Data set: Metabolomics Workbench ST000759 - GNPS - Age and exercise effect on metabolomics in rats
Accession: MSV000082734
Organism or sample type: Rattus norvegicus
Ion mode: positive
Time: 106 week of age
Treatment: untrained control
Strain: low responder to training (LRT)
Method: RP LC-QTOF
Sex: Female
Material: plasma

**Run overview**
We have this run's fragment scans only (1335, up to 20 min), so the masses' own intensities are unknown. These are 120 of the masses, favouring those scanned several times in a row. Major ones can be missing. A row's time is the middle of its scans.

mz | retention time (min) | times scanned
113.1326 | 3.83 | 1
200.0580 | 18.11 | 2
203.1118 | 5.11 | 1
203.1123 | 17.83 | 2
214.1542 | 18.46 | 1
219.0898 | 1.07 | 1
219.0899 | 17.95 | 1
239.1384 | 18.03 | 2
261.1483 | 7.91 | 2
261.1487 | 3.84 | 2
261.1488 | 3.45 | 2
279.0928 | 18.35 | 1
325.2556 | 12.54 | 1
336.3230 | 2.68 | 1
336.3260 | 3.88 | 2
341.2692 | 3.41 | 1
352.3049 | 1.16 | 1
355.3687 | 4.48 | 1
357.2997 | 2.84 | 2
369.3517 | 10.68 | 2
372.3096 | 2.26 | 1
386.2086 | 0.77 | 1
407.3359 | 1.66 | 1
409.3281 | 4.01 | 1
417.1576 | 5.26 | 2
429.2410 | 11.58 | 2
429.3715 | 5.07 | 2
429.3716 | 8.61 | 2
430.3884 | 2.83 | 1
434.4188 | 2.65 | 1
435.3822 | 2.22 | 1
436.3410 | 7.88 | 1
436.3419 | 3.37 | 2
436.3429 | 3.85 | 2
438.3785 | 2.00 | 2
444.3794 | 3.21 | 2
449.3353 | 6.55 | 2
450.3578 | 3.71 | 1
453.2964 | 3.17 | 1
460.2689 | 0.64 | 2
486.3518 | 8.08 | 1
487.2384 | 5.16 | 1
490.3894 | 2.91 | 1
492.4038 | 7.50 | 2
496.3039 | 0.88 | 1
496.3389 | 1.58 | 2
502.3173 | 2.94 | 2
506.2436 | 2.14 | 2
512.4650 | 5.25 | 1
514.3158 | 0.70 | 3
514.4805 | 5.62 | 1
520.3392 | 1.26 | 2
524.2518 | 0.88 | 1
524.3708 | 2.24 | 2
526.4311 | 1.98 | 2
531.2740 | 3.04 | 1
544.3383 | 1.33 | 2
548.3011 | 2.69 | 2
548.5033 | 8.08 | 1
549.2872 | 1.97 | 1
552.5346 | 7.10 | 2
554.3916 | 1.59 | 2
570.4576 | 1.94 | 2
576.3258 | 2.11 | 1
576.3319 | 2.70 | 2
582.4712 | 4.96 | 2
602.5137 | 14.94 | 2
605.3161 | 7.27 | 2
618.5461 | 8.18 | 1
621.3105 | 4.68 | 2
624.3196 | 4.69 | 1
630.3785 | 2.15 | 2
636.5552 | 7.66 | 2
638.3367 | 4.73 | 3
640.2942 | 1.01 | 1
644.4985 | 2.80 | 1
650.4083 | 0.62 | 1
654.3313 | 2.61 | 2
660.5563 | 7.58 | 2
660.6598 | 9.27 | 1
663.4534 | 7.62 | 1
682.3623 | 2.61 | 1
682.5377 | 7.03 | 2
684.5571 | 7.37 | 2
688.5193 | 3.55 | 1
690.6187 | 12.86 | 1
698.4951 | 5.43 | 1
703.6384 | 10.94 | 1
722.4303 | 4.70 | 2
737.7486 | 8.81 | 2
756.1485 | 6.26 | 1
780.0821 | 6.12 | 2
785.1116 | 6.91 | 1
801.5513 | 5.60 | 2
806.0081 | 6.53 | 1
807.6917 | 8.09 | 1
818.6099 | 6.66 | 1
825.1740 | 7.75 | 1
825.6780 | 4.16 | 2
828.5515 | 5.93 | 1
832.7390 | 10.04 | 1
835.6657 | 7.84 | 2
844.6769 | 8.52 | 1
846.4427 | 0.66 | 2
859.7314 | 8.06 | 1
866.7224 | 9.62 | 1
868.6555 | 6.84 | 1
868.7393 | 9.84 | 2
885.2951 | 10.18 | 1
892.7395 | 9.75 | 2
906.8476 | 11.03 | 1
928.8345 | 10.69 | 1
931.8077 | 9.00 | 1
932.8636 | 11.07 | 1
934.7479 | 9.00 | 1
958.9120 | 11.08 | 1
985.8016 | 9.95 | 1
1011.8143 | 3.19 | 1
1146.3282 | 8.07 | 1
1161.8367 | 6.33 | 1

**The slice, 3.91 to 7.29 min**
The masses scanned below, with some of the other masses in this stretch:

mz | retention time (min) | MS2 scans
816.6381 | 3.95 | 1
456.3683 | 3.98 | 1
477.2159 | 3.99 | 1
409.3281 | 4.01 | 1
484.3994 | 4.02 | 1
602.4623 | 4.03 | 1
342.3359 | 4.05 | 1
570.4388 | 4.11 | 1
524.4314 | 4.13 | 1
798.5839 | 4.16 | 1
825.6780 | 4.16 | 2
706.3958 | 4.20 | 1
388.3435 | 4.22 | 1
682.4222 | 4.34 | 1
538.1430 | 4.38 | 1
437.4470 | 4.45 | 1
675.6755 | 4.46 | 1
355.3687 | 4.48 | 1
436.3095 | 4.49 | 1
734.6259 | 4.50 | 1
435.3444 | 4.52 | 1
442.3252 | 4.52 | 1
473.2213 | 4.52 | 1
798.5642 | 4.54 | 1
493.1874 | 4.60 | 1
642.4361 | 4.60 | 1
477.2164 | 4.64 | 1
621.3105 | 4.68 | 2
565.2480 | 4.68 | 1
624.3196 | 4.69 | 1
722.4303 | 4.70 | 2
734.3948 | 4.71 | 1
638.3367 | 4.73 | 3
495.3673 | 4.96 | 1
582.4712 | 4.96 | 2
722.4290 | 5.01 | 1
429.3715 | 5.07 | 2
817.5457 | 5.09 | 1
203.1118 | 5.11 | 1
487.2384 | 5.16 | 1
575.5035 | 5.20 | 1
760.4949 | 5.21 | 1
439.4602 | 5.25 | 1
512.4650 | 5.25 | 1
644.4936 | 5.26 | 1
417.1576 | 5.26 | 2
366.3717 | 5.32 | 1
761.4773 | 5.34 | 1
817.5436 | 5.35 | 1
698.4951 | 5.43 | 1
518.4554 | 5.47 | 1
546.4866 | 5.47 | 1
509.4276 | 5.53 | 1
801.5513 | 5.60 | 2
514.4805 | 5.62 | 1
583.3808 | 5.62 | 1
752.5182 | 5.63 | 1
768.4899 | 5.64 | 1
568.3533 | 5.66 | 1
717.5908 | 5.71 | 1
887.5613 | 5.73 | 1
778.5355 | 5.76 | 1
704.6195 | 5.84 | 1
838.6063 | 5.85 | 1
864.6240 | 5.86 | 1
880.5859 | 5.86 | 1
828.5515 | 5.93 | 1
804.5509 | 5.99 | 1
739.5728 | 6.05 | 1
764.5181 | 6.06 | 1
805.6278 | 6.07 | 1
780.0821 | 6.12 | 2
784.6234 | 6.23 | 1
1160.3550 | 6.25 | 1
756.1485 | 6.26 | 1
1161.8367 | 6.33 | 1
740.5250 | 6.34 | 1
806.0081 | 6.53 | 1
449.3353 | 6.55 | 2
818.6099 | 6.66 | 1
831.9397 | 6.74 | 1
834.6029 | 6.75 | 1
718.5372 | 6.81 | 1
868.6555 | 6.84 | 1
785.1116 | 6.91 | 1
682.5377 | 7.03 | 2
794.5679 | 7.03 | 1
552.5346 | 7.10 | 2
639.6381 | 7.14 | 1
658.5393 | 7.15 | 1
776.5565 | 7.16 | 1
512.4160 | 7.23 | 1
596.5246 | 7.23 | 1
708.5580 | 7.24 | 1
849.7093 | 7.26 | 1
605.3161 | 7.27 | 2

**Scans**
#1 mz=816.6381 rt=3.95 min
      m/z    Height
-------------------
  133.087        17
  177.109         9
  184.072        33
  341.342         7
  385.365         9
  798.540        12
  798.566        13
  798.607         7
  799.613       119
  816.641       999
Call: Neutral losses: NH3 to 799.613. By mass alone: 133.087 C6H13O3+. No confident formula. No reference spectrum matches.

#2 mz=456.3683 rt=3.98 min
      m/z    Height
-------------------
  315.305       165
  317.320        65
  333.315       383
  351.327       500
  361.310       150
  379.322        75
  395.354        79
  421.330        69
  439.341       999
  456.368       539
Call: Ion C26H50NO5+, likely [M+NH4]+ of C26H46O5; structure open.
Assigned peaks:
315.305 C23H39+
317.320 C23H41+ (C3H9NO5 lost)
333.315 C23H41O+ (C3H9NO4 lost)
351.327 C23H43O2+ (C3H7NO3 lost)
361.310 C24H41O2+
379.322 C24H43O3+ (C2H7NO2 lost)
395.354 C25H47O3+ (CH3NO2 lost)
421.330 C26H45O4+ (H2O + NH3 lost)
439.341 C26H47O5+ (NH3 lost)
456.368 C26H50NO5+ (precursor)
Chance of each structure for C26H46O5 [M+NH4]+:
CCCCCCCCCCCCCCCCCC=C1CC(CO)(COC(C)=O)OC1=O, p=0.46
something else, p=0.54

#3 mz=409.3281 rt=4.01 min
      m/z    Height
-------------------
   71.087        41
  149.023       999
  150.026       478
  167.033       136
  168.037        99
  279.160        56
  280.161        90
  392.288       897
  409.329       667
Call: Composition C23H46NaO4+; not identified further. Another ion of the same compound would help confirm this.

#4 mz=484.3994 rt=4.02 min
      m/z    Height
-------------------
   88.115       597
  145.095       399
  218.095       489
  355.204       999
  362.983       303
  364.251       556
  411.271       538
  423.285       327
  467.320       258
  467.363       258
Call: No confident formula. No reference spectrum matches.

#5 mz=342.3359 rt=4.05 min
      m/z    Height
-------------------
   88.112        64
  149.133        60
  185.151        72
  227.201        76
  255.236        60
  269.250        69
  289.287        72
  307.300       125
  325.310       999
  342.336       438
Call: Composition C21H44NO2+; not identified further.
Assigned peaks:
149.133 C11H17+
227.201 C14H27O2+ (C7H17N lost)
307.300 C21H39O+ (H2O + NH3 lost)
325.310 C21H41O2+ (NH3 lost)
342.336 C21H44NO2+ (precursor)

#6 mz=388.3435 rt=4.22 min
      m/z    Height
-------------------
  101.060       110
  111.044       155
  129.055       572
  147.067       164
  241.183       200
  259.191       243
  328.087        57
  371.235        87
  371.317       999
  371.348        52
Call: Likely Di(2-ethylhexyl) adipate, CCCCC(CC)COC(=O)CCCCC(=O)OCC(CC)CCCC (C22H42O4, [M+NH4]+).
Assigned peaks:
101.060 C5H9O2+
111.044 C6H7O2+
129.055 C6H9O3+
259.191 C14H27O4+ from *OC(=O)CCCCC(=O)OCC(CC)CCCC
371.317 C22H43O4+ (NH3 lost)
Chance of each structure for C22H42O4 [M+NH4]+:
Di(2-ethylhexyl) adipate, CCCCC(CC)COC(=O)CCCCC(=O)OCC(CC)CCCC, p=0.84
Dioctyl adipate, CCCCCCCCOC(=O)CCCCC(=O)OCCCCCCCC, p=0.07
something else, p=0.09

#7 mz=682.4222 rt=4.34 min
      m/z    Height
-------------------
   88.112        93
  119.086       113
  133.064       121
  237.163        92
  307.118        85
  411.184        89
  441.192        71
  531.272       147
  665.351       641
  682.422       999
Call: By mass alone: 119.086 C9H11+, 88.112 C5H14N+. No confident formula. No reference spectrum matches.

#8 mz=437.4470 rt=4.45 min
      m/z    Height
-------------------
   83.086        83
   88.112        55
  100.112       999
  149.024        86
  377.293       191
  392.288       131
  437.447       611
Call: Ion C28H57N2O+, likely [M+H]+ of C28H56N2O; structure open.
Assigned peaks:
83.086 C6H11+
88.112 C5H14N+
100.112 C6H14N+
437.447 C28H57N2O+ (precursor)

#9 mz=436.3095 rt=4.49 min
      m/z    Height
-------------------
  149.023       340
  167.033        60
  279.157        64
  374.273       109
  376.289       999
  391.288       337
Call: Neutral losses: CH3NO to 391.288, C2H4O2 to 376.289. Tentative formulas, best first: C22H46NO5S+ 0.65. Assuming C22H46NO5S+: fragment formulas: 391.288 C21H43O4S+, 376.289 C20H42NO3S+, 374.273 C20H40NO3S+. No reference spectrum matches.

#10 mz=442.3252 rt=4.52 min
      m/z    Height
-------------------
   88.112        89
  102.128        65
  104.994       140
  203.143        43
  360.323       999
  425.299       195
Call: Neutral losses: NH3 to 425.299. Tentative formulas, best first: C23H44N3O5+ 0.66; C21H45N3NaO5+ 0.16. If right, neutral C23H43N3O5, [M+H]+. Assuming C23H44N3O5+: assigned ions: 360.323 C19H42N3O3+, 203.143 C14H19O+, 102.128 C6H16N+, 88.112 C5H14N+. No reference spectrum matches.

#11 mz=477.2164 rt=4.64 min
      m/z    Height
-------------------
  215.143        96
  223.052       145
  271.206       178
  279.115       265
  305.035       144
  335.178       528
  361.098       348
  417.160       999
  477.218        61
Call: Tentative formulas, best first: C29H34O4P+ 0.56. Assuming C29H34O4P+: assigned product ions: 417.160 C26H26O3P+, 361.098 C22H18O3P+, 305.035 C18H10O3P+, 279.115 C15H20O3P+, 271.206 C19H27O+, 223.052 C11H12O3P+, 215.143 C15H19O+. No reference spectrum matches.

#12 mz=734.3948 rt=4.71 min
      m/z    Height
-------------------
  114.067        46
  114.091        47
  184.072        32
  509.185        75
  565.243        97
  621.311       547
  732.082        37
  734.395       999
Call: Level 4: C41H48FN9O3 | [M+H]+.
Assigned peaks:
114.067 C4H8N3O+
114.091 C6H12NO+
184.072 C7H10N3O3+
509.185 C27H22FN8O2+
734.395 C41H49FN9O3+ (precursor)

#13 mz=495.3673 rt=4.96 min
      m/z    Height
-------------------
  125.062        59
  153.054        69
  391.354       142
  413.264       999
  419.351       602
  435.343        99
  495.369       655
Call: Best ion formula, uncertain: C29H51O6+. Another ion of the same compound would help confirm this.

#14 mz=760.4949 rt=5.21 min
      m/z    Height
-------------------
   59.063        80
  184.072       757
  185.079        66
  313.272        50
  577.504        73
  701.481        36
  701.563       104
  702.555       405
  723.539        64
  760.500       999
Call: Precursor ion composition C43H71NO8P+; no structure assigned.

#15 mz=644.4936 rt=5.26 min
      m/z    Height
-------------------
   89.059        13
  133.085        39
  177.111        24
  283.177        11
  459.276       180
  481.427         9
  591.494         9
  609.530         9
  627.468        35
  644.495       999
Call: Best ion formula, uncertain: C32H70NO11+. The call may need more than this one scan.

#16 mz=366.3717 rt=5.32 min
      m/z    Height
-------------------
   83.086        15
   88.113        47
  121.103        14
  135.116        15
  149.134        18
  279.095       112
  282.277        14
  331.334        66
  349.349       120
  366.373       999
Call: Neutral losses: H2O + NH3 to 331.334. By mass alone: 88.113 C5H14N+, 83.086 C6H11+. No confident formula. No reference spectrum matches.

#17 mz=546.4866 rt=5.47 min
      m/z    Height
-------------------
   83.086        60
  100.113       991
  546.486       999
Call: Tentative formulas, best first: C35H64NO3+ 0.61. If right, neutral C35H63NO3, [M+H]+. Assuming C35H64NO3+: fragment formulas: 100.113 C6H14N+, 83.086 C6H11+. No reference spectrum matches.

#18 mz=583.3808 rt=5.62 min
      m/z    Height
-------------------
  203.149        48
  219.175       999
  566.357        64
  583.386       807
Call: Best ion formula, uncertain: C33H51N4O5+.
Assigned peaks:
219.175 C15H23O+
566.357 C33H48N3O5+ (NH3 lost)
583.386 C33H51N4O5+ (precursor)
Chance of each structure for C33H47N3O5 [M+NH4]+:
CC(C)(C)c1cc(Cn2c(=O)[nH]c(=O)n(Cc3cc(C(C)(C)C)c(O)c(C(C)(C)C)c3)c2=O)cc(C(C)(C)C)c1O, p=0.46
something else, p=0.54

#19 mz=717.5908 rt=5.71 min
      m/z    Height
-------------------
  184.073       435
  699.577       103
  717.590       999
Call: Lipid: SM 35:1;O2 (C40H81N2O6P, [M+H]+). Only the total of carbons and double bonds is known.
Assigned peaks:
184.073 C5H15NO4P+
717.590 C40H82N2O6P+ (precursor)

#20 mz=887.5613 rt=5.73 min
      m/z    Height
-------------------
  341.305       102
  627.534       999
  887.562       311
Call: Ion C47H84O13P+, likely [M+H]+ of C47H83O13P; structure open. Likely class: Glycerophospholipids.
Assigned peaks:
341.305 C21H41O3+
627.534 C41H71O4+
887.562 C47H84O13P+ (precursor)

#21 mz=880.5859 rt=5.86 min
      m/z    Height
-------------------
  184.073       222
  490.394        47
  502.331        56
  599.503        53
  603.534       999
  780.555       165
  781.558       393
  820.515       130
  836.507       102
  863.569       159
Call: Best ion formula, uncertain: C45H87NO13P+. This scan alone may not settle the call.
Assigned peaks:
184.073 C5H15NO4P+
502.331 C26H49NO6P+
603.534 C39H71O4+
780.555 C44H79NO8P+
781.558 C41H82O11P+ (C4H5NO2 lost)
820.515 C42H77O13P+•
863.569 C45H84O13P+ (NH3 lost)

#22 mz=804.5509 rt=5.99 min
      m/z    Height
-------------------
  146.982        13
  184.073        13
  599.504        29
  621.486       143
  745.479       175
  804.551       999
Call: Ion C44H80NNaO8P+, likely [M+Na]+ of C44H80NO8P; structure open. Likely class: Glycerophospholipids.
Assigned peaks:
146.982 C2H5NaO4P+
745.479 C41H71NaO8P+ (C3H9N lost)
804.551 C44H80NNaO8P+ (precursor)

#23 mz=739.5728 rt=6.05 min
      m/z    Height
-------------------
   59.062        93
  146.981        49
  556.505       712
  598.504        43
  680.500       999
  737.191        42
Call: Ion C40H81N2NaO6P+, likely [M+Na]+ of C40H81N2O6P; structure open.
Assigned peaks:
680.500 C37H72NNaO6P+ (C3H9N lost)

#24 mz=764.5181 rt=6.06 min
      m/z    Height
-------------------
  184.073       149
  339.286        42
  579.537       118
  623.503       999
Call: Composition C43H75NO8P+; not identified further.

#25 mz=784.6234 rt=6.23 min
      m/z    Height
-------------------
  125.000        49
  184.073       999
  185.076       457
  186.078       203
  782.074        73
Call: Composition C45H87NO7P+; not identified further.
Assigned peaks:
125.000 C2H6O4P+
184.073 C5H15NO4P+

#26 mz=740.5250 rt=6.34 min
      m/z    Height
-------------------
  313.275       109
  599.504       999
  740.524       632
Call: Composition C41H75NO8P+; not identified further. Likely class: Glycerophospholipids.
Assigned peaks:
313.275 C19H37O3+
599.504 C39H67O4+ (C2H8NO4P lost)
740.524 C41H75NO8P+ (precursor)

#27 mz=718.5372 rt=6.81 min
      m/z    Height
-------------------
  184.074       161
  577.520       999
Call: Composition C39H77NO8P+; not identified further. Likely class: Glycerophospholipids.
Assigned peaks:
184.074 C5H15NO4P+
577.520 C37H69O4+ (C2H8NO4P lost)

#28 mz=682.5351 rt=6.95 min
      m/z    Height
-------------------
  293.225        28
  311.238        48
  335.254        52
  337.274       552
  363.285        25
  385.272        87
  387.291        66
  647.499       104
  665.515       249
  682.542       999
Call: Best ion formula, uncertain: C43H72NO5+.
Assigned peaks:
311.238 C22H31O+
337.274 C21H37O3+
387.291 C25H39O3+
665.515 C43H69O5+ (NH3 lost)
682.542 C43H72NO5+ (precursor)

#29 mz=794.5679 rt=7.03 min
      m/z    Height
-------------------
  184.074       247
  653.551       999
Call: Composition C45H81NO8P+; not identified further.
Assigned peaks:
184.074 C5H15NO4P+
653.551 C43H73O4+ (C2H8NO4P lost)

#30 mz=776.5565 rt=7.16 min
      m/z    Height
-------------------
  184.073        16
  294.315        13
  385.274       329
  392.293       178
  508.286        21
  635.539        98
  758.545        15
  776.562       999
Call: A weak lead: PE O-40:7, C45H78NO7P, [M+H]+.
Assigned peaks:
184.073 C5H15NO4P+
294.315 C20H40N+
392.293 C20H43NO4P+
508.286 C27H43NO6P+
776.562 C45H79NO7P+ (precursor)

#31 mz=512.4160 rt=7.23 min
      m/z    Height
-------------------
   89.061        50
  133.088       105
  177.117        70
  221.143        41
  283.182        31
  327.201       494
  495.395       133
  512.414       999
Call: Best ion formula, uncertain: C26H58NO8+. The call may need more than this one scan.
Assigned peaks:
327.201 C14H31O8+ (C12H27N lost)
512.414 C26H58NO8+ (precursor)
Chance of each structure for C26H54O8 [M+NH4]+:
Dodecylheptaglycol, CCCCCCCCCCCCOCCOCCOCCOCCOCCOCCOCCO, p=0.33
something else, p=0.67

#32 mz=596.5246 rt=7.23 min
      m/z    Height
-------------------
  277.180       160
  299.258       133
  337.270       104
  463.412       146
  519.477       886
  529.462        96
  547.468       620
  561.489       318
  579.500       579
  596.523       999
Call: Ion C36H70NO5+, likely [M+NH4]+ of C36H66O5; structure open.
Assigned peaks:
277.180 C17H25O3+
299.258 C18H35O3+
519.477 C34H63O3+ (C2H7NO2 lost)
529.462 C35H61O3+
561.489 C36H65O4+ (H2O + NH3 lost)
579.500 C36H67O5+ (NH3 lost)
596.523 C36H70NO5+ (precursor)

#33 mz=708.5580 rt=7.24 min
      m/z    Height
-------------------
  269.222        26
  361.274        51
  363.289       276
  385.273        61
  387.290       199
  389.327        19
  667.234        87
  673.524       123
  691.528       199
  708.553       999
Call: Lipid: DG 42:9 (C45H70O5, [M+NH4]+). Sum composition; the individual chains are not resolved.
Assigned peaks:
361.274 C23H37O3+
363.289 C23H39O3+
385.273 C25H37O3+
387.290 C25H39O3+
389.327 C22H45O5+
673.524 C45H69O4+ (H2O + NH3 lost)
691.528 C45H71O5+ (NH3 lost)
708.553 C45H74NO5+ (precursor)

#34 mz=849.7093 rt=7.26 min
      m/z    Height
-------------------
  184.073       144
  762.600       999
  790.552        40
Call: Composition C47H98N2O8P+; not identified further.
Assigned peaks:
184.073 C5H15NO4P+
762.600 C42H85NO8P+ (C5H13N lost)

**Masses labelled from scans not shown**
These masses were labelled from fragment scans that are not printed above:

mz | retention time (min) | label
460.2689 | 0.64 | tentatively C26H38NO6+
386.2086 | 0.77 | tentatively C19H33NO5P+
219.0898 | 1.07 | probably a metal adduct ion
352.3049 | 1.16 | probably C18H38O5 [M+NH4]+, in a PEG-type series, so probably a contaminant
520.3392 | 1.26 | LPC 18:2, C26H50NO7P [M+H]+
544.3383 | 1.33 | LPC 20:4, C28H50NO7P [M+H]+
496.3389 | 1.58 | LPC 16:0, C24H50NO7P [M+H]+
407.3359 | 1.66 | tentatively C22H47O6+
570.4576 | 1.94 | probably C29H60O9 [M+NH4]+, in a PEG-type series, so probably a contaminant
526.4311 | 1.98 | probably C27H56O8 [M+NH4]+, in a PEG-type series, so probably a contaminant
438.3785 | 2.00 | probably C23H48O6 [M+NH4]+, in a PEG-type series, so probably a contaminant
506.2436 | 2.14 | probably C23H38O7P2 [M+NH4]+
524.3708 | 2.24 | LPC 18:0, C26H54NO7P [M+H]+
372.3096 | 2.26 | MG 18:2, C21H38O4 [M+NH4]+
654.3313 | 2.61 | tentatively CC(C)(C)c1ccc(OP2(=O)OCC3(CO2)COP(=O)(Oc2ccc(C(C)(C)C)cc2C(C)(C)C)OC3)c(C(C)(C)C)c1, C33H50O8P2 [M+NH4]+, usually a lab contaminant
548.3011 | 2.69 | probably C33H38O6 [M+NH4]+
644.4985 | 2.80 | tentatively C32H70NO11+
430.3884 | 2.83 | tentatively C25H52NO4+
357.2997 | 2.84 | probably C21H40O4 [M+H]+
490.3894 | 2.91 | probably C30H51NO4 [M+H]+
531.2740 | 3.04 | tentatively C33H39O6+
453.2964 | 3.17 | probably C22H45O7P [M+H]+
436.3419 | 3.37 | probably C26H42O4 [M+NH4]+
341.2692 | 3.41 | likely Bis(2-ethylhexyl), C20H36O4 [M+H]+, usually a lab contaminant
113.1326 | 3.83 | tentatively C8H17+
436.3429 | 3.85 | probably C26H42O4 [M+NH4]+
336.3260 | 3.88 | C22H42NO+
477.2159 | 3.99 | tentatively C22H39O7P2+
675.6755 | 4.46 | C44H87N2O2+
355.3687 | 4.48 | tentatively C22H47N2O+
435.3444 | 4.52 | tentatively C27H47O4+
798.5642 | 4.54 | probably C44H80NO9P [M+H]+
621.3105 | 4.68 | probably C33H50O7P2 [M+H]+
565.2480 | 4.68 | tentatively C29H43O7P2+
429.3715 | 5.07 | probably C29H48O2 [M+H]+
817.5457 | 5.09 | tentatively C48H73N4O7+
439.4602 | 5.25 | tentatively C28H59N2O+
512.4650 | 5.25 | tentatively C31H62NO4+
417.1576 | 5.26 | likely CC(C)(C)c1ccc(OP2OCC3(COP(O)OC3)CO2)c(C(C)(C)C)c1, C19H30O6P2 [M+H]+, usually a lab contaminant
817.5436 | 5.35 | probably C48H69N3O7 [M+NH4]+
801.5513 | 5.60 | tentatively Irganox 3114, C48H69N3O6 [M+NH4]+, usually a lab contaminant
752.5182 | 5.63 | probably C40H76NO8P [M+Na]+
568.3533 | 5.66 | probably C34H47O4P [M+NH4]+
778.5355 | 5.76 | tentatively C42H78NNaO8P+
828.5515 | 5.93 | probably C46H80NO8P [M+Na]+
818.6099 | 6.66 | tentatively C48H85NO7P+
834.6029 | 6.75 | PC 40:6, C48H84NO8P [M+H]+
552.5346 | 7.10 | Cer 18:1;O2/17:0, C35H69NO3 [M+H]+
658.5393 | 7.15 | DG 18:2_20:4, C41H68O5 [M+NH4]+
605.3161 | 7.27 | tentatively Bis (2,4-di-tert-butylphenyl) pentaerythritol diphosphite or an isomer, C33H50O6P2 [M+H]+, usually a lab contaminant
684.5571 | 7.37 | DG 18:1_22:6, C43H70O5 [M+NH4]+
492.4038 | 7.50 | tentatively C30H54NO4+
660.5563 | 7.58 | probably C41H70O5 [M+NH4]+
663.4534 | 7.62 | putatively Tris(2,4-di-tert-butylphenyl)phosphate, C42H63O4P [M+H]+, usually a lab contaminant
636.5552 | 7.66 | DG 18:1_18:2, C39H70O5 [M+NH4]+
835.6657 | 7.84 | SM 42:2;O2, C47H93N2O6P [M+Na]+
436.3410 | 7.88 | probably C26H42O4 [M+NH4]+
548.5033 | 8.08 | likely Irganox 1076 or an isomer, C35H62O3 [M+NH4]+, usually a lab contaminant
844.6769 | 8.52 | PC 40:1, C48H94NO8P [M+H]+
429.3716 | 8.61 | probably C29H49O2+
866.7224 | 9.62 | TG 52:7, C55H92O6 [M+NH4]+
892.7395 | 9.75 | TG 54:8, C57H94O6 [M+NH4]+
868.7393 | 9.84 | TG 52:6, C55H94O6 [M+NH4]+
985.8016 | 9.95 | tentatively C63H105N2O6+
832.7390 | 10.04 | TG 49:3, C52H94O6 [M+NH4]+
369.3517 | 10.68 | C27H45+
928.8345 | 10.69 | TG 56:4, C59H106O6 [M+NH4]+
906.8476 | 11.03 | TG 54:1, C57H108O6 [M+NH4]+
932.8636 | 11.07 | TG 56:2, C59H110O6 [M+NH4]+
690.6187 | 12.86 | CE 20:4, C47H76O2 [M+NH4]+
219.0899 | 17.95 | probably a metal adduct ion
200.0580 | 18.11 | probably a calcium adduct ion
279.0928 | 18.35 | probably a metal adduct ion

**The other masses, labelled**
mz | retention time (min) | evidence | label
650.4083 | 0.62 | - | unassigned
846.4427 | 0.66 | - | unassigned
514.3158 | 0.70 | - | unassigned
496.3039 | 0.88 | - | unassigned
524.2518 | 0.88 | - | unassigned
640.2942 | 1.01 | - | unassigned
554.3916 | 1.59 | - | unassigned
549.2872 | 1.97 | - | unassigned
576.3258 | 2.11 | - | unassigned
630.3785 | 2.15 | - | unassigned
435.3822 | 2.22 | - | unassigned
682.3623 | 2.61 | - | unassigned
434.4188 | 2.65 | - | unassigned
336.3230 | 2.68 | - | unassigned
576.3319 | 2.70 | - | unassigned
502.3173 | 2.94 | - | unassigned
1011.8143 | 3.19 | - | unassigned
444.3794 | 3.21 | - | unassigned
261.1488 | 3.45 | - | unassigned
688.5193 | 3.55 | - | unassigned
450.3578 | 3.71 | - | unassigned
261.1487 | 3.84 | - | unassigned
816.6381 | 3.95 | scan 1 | unassigned
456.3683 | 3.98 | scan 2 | probably C26H46O5 [M+NH4]+
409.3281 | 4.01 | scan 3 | probably C23H46NaO4+
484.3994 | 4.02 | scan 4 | unassigned
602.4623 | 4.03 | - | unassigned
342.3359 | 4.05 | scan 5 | C21H44NO2+
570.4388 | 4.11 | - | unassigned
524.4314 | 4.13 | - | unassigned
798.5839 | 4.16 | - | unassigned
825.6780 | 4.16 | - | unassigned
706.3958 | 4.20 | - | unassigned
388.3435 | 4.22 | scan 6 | likely Di(2-ethylhexyl) adipate, C22H42O4 [M+NH4]+, usually a lab contaminant
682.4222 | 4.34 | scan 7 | unassigned
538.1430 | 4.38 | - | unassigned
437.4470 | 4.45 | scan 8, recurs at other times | probably C28H56N2O [M+H]+ (perhaps background, or a peak's tail)
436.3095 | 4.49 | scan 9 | unassigned
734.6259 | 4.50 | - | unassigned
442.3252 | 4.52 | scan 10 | unassigned
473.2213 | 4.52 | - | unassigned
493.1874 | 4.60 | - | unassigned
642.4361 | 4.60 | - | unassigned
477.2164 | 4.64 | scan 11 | unassigned
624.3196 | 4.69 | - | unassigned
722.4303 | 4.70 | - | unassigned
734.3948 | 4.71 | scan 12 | probably C41H48FN9O3 [M+H]+
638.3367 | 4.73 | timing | probably [M+NH4]+ of the molecule that gives 621.3105 (C33H50O7P2)
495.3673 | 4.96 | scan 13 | tentatively C29H51O6+
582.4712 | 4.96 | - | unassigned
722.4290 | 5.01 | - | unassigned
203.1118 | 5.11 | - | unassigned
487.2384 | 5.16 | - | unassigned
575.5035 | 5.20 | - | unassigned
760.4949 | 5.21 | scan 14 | C43H71NO8P+
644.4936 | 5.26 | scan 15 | tentatively C32H70NO11+
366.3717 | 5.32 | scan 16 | unassigned
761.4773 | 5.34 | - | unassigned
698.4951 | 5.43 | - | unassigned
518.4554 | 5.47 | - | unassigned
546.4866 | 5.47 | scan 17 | unassigned
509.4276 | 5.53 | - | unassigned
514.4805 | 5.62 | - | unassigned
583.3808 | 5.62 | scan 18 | tentatively C33H51N4O5+
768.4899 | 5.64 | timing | probably [M+K]+ of the molecule that gives 752.5182 (C40H76NO8P)
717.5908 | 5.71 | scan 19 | SM 35:1;O2, C40H81N2O6P [M+H]+
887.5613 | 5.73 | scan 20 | probably C47H83O13P [M+H]+
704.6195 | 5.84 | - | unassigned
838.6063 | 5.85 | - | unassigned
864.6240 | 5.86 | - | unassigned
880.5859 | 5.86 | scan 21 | tentatively C45H87NO13P+
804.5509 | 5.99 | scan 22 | probably C44H80NO8P [M+Na]+
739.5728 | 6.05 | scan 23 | probably C40H81N2O6P [M+Na]+
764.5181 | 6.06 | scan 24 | probably C43H75NO8P+
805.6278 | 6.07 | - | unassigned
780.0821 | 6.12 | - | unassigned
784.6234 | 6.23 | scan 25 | C45H87NO7P+
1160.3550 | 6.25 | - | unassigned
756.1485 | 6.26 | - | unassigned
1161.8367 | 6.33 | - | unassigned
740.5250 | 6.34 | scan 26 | C41H75NO8P+
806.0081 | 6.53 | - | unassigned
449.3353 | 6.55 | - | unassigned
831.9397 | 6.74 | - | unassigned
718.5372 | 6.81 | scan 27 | C39H77NO8P+
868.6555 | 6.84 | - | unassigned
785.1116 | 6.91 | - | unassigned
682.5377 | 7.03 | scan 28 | tentatively C43H72NO5+
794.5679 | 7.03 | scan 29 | C45H81NO8P+
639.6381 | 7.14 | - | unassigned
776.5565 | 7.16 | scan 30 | tentatively PE O-40:7, C45H78NO7P [M+H]+
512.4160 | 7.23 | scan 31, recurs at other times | tentatively C26H58NO8+ (perhaps background, or a peak's tail)
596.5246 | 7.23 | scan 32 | probably C36H66O5 [M+NH4]+
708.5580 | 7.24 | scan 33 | DG 42:9, C45H70O5 [M+NH4]+
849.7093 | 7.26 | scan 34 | C47H98N2O8P+
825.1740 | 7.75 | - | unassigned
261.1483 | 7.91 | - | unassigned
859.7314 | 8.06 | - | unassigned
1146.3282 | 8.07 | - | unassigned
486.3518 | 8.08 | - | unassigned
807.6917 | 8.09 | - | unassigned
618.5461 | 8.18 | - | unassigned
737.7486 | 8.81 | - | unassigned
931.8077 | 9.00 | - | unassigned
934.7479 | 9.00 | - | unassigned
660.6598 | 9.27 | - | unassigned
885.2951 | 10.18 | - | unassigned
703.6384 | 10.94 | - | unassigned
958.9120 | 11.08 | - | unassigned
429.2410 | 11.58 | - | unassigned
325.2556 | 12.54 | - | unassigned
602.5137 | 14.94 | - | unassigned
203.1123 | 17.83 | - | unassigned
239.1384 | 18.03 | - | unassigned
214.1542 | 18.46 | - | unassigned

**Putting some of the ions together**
- At 4.68 min, 2 masses probably come from one molecule, C33H50O7P2: 621.3105 [M+H]+ and 638.3367 [M+NH4]+.
- At 5.63 min, 2 masses probably come from one molecule, C40H76NO8P: 752.5182 [M+Na]+ and 768.4899 [M+K]+.